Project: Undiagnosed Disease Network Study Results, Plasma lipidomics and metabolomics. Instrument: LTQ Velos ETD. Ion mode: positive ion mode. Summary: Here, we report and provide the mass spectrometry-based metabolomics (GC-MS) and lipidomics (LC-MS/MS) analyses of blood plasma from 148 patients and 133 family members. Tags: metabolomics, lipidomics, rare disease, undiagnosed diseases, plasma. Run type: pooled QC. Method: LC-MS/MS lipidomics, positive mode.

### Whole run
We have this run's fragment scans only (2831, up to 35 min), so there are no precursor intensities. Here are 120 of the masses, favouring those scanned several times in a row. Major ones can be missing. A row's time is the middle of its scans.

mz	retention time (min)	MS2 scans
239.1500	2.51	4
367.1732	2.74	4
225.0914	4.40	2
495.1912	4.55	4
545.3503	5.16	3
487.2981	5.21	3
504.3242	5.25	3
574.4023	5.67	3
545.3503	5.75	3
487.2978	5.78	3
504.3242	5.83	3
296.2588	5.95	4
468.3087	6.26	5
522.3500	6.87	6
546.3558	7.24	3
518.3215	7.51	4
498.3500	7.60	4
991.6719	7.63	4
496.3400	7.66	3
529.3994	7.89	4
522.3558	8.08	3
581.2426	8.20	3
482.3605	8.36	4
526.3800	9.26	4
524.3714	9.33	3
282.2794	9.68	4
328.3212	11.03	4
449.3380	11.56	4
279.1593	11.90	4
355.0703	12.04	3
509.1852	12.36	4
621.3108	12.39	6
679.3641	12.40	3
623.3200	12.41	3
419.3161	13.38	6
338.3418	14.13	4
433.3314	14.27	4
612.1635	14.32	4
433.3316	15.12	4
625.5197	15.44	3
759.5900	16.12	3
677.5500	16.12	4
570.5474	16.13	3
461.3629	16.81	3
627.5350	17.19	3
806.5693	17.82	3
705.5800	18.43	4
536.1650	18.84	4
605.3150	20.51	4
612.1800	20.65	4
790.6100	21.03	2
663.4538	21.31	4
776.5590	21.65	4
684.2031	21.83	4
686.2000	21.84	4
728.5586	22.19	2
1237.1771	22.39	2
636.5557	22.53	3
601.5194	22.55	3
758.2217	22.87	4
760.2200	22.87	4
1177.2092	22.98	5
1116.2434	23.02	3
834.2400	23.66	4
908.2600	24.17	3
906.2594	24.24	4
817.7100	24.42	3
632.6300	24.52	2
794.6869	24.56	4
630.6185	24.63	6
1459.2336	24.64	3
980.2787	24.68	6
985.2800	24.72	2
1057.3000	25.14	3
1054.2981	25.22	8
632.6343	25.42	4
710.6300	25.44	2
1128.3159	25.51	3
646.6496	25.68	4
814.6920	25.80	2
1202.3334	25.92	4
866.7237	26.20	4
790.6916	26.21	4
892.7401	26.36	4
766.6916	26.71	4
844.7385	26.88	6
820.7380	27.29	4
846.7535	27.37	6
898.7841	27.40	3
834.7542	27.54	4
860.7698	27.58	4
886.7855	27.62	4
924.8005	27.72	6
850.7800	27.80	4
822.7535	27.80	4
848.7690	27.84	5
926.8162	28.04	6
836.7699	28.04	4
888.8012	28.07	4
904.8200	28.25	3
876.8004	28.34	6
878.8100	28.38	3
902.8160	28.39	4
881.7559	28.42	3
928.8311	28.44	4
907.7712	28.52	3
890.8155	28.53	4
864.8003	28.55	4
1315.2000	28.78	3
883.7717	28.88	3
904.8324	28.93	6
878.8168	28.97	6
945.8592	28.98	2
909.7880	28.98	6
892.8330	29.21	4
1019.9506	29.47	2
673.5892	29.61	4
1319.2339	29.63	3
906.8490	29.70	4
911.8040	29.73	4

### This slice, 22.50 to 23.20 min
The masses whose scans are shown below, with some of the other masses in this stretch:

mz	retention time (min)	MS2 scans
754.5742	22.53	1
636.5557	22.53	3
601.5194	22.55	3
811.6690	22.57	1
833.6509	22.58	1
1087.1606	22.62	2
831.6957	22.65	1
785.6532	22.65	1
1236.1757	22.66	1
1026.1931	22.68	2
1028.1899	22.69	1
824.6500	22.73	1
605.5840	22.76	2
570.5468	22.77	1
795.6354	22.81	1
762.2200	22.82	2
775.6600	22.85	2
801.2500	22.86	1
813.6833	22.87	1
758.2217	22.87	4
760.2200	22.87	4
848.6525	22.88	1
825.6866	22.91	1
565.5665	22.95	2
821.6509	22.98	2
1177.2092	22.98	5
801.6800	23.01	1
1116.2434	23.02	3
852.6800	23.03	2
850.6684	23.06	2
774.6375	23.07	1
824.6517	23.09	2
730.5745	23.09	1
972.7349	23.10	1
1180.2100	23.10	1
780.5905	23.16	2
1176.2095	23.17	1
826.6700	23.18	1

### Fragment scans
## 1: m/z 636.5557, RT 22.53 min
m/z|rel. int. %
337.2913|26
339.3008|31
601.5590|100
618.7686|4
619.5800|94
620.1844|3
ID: Best ion formula, uncertain: C39H74NO5+. A better scan would help confirm this. Much of the strong signal is not assigned to this ion.

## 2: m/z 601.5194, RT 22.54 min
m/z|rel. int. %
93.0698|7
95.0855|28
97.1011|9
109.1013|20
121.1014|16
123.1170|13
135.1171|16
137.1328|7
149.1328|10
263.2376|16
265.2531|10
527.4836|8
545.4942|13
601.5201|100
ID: Best ion formula, uncertain: C39H69O4+.
Fragment ions: 93.0698 = C7H9+; 95.0855 = C7H11+; 97.1011 = C7H13+; 109.1013 = C8H13+; 121.1014 = C9H13+; 123.1170 = C9H15+; 135.1171 = C10H15+; 137.1328 = C10H17+; 149.1328 = C11H17+; 263.2376 = C18H31O+; 265.2531 = C18H33O+; 527.4836 = C36H63O2+; 545.4942 = C36H65O3+; 601.5201 = precursor

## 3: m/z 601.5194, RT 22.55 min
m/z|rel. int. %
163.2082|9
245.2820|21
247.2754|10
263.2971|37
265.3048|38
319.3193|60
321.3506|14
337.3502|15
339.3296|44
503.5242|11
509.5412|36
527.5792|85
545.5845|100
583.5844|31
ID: Best ion formula, uncertain: C39H69O4+. A better scan would help confirm this.

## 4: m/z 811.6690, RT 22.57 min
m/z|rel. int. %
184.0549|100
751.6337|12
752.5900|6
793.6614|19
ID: Best ion formula, uncertain: C47H92N2O6P+. A better scan would help confirm this. Much of the strong signal is not assigned to this ion.

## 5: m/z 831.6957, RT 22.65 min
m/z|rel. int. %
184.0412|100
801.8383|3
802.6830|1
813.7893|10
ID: Best ion formula, uncertain: C47H96N2O7P+. A better scan would help confirm this.

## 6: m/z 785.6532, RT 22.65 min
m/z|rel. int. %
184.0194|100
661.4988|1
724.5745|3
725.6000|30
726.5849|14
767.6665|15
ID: Best ion formula, uncertain: C45H90N2O6P+.

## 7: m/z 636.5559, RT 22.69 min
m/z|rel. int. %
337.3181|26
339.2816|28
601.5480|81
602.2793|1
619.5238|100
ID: Ion formula C39H74NO5+; adduct and structure open. A better scan would help confirm this.

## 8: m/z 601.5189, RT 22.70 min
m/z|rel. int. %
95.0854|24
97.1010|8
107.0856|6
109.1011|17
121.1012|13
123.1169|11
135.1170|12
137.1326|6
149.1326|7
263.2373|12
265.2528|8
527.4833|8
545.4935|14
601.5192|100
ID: Ion C39H69O4+, likely [M+H-H2O]+ of C39H70O5; structure open.
Fragment ions: 95.0854 = C7H11+; 97.1010 = C7H13+; 107.0856 = C8H11+; 109.1011 = C8H13+; 121.1012 = C9H13+; 123.1169 = C9H15+; 135.1170 = C10H15+; 137.1326 = C10H17+; 149.1326 = C11H17+; 263.2373 = C18H31O+; 265.2528 = C18H33O+; 527.4833 = C36H63O2+; 545.4935 = C36H65O3+; 601.5192 = precursor

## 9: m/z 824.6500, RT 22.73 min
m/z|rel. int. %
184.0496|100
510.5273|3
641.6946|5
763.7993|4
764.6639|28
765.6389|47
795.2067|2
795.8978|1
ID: Ion C48H91NO7P+, likely [M+H]+ of C48H90NO7P; structure open. A better scan would help confirm this.
Fragment ions: 641.6946 = C46H89+; 765.6389 = C46H88NO5P+•

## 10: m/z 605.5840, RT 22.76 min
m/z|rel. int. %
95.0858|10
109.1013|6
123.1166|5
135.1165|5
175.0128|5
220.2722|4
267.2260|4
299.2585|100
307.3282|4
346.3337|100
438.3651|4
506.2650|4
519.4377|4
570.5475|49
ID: Reads as inorganic or metal-containing ion. A better scan would help confirm this.

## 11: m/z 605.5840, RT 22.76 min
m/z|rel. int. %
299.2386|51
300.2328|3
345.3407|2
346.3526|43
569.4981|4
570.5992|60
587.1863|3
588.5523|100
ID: Reads as inorganic or metal-containing ion.

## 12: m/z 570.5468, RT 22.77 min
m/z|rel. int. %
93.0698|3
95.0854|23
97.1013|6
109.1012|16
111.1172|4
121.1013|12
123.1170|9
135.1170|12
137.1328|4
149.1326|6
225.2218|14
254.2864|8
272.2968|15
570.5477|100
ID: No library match. No formula scored well. Fragments with one fitting formula: 149.1326 C11H17+, 137.1328 C10H17+, 135.1170 C10H15+, 123.1170 C9H15+, 121.1013 C9H13+, 111.1172 C8H15+, 109.1012 C8H13+, 97.1013 C7H13+, 95.0854 C7H11+, 93.0698 C7H9+.

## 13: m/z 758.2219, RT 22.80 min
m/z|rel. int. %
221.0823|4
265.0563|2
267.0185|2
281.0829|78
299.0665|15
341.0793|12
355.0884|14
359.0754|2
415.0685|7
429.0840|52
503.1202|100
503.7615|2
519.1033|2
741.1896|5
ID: Reads as siloxane background ion. A better scan would help confirm this.

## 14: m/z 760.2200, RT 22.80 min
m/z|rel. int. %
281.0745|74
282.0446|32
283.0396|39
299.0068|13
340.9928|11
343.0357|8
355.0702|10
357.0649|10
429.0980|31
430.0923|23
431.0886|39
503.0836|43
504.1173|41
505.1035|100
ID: Reads as siloxane background ion. A better scan would help confirm this.

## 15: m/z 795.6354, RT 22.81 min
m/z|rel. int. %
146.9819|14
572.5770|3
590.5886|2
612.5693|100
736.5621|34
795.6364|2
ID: Ion C44H89N2NaO6P+, likely [M+Na]+ of C44H89N2O6P; structure open.
Fragment ions: 146.9819 = C2H5NaO4P+; 736.5621 = C41H80NNaO6P+; 795.6364 = precursor

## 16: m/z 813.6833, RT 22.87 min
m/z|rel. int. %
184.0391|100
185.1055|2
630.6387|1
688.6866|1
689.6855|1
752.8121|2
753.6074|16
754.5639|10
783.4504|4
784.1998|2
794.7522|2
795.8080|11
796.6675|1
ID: Best ion formula, uncertain: C47H94N2O6P+.
Fragment ions: 184.0391 = C11H6NO2+

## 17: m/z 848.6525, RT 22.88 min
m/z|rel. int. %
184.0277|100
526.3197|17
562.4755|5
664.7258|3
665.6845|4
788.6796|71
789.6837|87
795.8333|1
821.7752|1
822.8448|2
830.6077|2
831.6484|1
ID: Best ion formula, uncertain: C50H91NO7P+. A better scan would help confirm this.

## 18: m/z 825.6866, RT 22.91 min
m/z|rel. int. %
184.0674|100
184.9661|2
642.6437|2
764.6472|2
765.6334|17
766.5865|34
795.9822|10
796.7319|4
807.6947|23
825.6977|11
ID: Ion formula C48H94N2O6P+; adduct and structure open. A better scan would help confirm this.

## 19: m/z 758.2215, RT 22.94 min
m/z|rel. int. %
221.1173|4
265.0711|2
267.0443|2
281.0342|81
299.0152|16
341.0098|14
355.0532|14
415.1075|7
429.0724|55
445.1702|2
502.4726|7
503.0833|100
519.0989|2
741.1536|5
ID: Reads as siloxane background ion. A better scan would help confirm this.

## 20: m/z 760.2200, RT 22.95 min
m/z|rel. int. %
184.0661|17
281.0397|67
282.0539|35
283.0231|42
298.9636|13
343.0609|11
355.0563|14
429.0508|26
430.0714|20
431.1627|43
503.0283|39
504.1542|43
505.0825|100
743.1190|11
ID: Reads as siloxane background ion. A better scan would help confirm this.

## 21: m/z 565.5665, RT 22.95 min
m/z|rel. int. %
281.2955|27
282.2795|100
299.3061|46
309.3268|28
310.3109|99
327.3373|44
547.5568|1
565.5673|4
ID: Likely N-[2-(hexadecanoylamino)ethyl]octadecanamide, CCCCCCCCCCCCCCCCCC(=O)NCCNC(=O)CCCCCCCCCCCCCCC or a close isomer (C36H72N2O2, [M+H]+). Class: Fatty Acyls.
Fragment ions: 281.2955 = C18H37N2+; 282.2795 = C18H36NO+; 299.3061 = C18H39N2O+; 309.3268 = C20H41N2+; 310.3109 = C20H40NO+; 327.3373 = C20H43N2O+; 565.5673 = precursor

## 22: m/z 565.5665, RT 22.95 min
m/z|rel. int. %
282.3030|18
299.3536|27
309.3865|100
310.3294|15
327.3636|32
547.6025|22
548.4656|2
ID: Ion formula C36H73N2O2+; adduct and structure open. A better scan would help confirm this. Much of the strong signal is not assigned to this ion.

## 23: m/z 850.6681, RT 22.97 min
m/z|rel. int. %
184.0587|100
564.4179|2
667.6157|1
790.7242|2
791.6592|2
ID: Best ion formula, uncertain: C50H93NO7P+.

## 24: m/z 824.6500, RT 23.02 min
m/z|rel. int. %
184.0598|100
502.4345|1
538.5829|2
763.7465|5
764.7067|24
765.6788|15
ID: A weak lead: PC O-40:4, C48H90NO7P, [M+H]+. A better scan would help confirm this.
Fragment ions: 184.0598 = C8H10NO4+

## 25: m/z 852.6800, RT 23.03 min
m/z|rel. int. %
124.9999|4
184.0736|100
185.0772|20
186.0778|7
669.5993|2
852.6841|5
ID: Lipid: PC O-42:4 (C50H94NO7P, [M+H]+).
Fragment ions: 184.0736 = C5H15NO4P+; 852.6841 = precursor

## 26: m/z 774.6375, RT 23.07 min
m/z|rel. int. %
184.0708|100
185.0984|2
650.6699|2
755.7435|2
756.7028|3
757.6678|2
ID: Best ion formula, uncertain: C44H89NO7P+.

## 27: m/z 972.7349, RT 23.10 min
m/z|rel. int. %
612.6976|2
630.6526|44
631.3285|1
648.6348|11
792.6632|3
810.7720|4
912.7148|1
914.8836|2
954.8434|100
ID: Best ion formula, uncertain: C54H102NO13+. Much of the strong signal is not assigned to this ion.

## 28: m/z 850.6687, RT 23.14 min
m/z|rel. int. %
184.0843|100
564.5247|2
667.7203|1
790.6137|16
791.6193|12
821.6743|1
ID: Best ion formula, uncertain: C50H93NO7P+. A better scan would help confirm this.

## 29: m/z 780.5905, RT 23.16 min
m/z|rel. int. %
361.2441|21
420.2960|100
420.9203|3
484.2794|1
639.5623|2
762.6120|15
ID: Best ion formula, uncertain: C45H83NO7P+. A better scan would help confirm this.

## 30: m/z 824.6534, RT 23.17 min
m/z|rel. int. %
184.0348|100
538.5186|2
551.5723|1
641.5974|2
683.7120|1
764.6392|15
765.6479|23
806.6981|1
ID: Best ion formula, uncertain: C48H91NO7P+. A better scan would help confirm this.

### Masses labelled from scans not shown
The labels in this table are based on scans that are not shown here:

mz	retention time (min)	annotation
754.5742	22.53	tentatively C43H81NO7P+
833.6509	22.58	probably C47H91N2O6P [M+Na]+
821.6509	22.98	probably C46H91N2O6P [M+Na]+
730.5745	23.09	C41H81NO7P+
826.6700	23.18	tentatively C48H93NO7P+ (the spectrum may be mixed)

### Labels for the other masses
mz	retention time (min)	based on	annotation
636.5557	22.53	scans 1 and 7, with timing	probably [M+NH4]+ of the molecule that gives 601.5194 (C39H70O5)
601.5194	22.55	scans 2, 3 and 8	probably C39H70O5 [M+H-H2O]+
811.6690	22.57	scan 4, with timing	probably [M+H]+ of the molecule that gives 833.6509 (C47H91N2O6P)
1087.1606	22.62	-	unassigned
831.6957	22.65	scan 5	tentatively C47H96N2O7P+
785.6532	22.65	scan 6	tentatively C45H90N2O6P+
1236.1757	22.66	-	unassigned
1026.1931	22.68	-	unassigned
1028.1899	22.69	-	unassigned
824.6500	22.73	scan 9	probably C48H90NO7P [M+H]+
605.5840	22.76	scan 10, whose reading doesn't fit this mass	unassigned
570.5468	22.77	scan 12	unassigned
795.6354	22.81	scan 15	probably C44H89N2O6P [M+Na]+
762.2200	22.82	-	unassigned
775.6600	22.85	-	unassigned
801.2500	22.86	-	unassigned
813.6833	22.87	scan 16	tentatively C47H94N2O6P+
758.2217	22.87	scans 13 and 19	probably a siloxane background ion
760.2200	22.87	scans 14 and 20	probably a siloxane background ion
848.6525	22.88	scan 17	tentatively C50H91NO7P+
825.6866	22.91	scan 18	probably C48H94N2O6P+
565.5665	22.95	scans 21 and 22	likely N-[2-(hexadecanoylamino)ethyl]octadecanamide or an isomer, C36H72N2O2 [M+H]+, usually a lab contaminant
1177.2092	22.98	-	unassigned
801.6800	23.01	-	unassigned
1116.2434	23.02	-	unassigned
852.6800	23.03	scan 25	PC O-42:4, C50H94NO7P [M+H]+
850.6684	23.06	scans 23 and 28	tentatively C50H93NO7P+
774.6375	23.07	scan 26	tentatively C44H89NO7P+
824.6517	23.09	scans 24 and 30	tentatively PC O-40:4, C48H90NO7P [M+H]+
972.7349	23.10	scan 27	tentatively C54H102NO13+ (the spectrum may be mixed)
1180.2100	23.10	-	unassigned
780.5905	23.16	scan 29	tentatively C45H83NO7P+
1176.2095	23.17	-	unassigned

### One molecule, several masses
- At 22.55 min, 2 masses probably come from one molecule, C39H70O5: 601.5194 [M+H-H2O]+ and 636.5557 [M+NH4]+.
- At 22.58 min, 2 masses probably come from one molecule, C47H91N2O6P: 833.6509 [M+Na]+ and 811.6690 [M+H]+.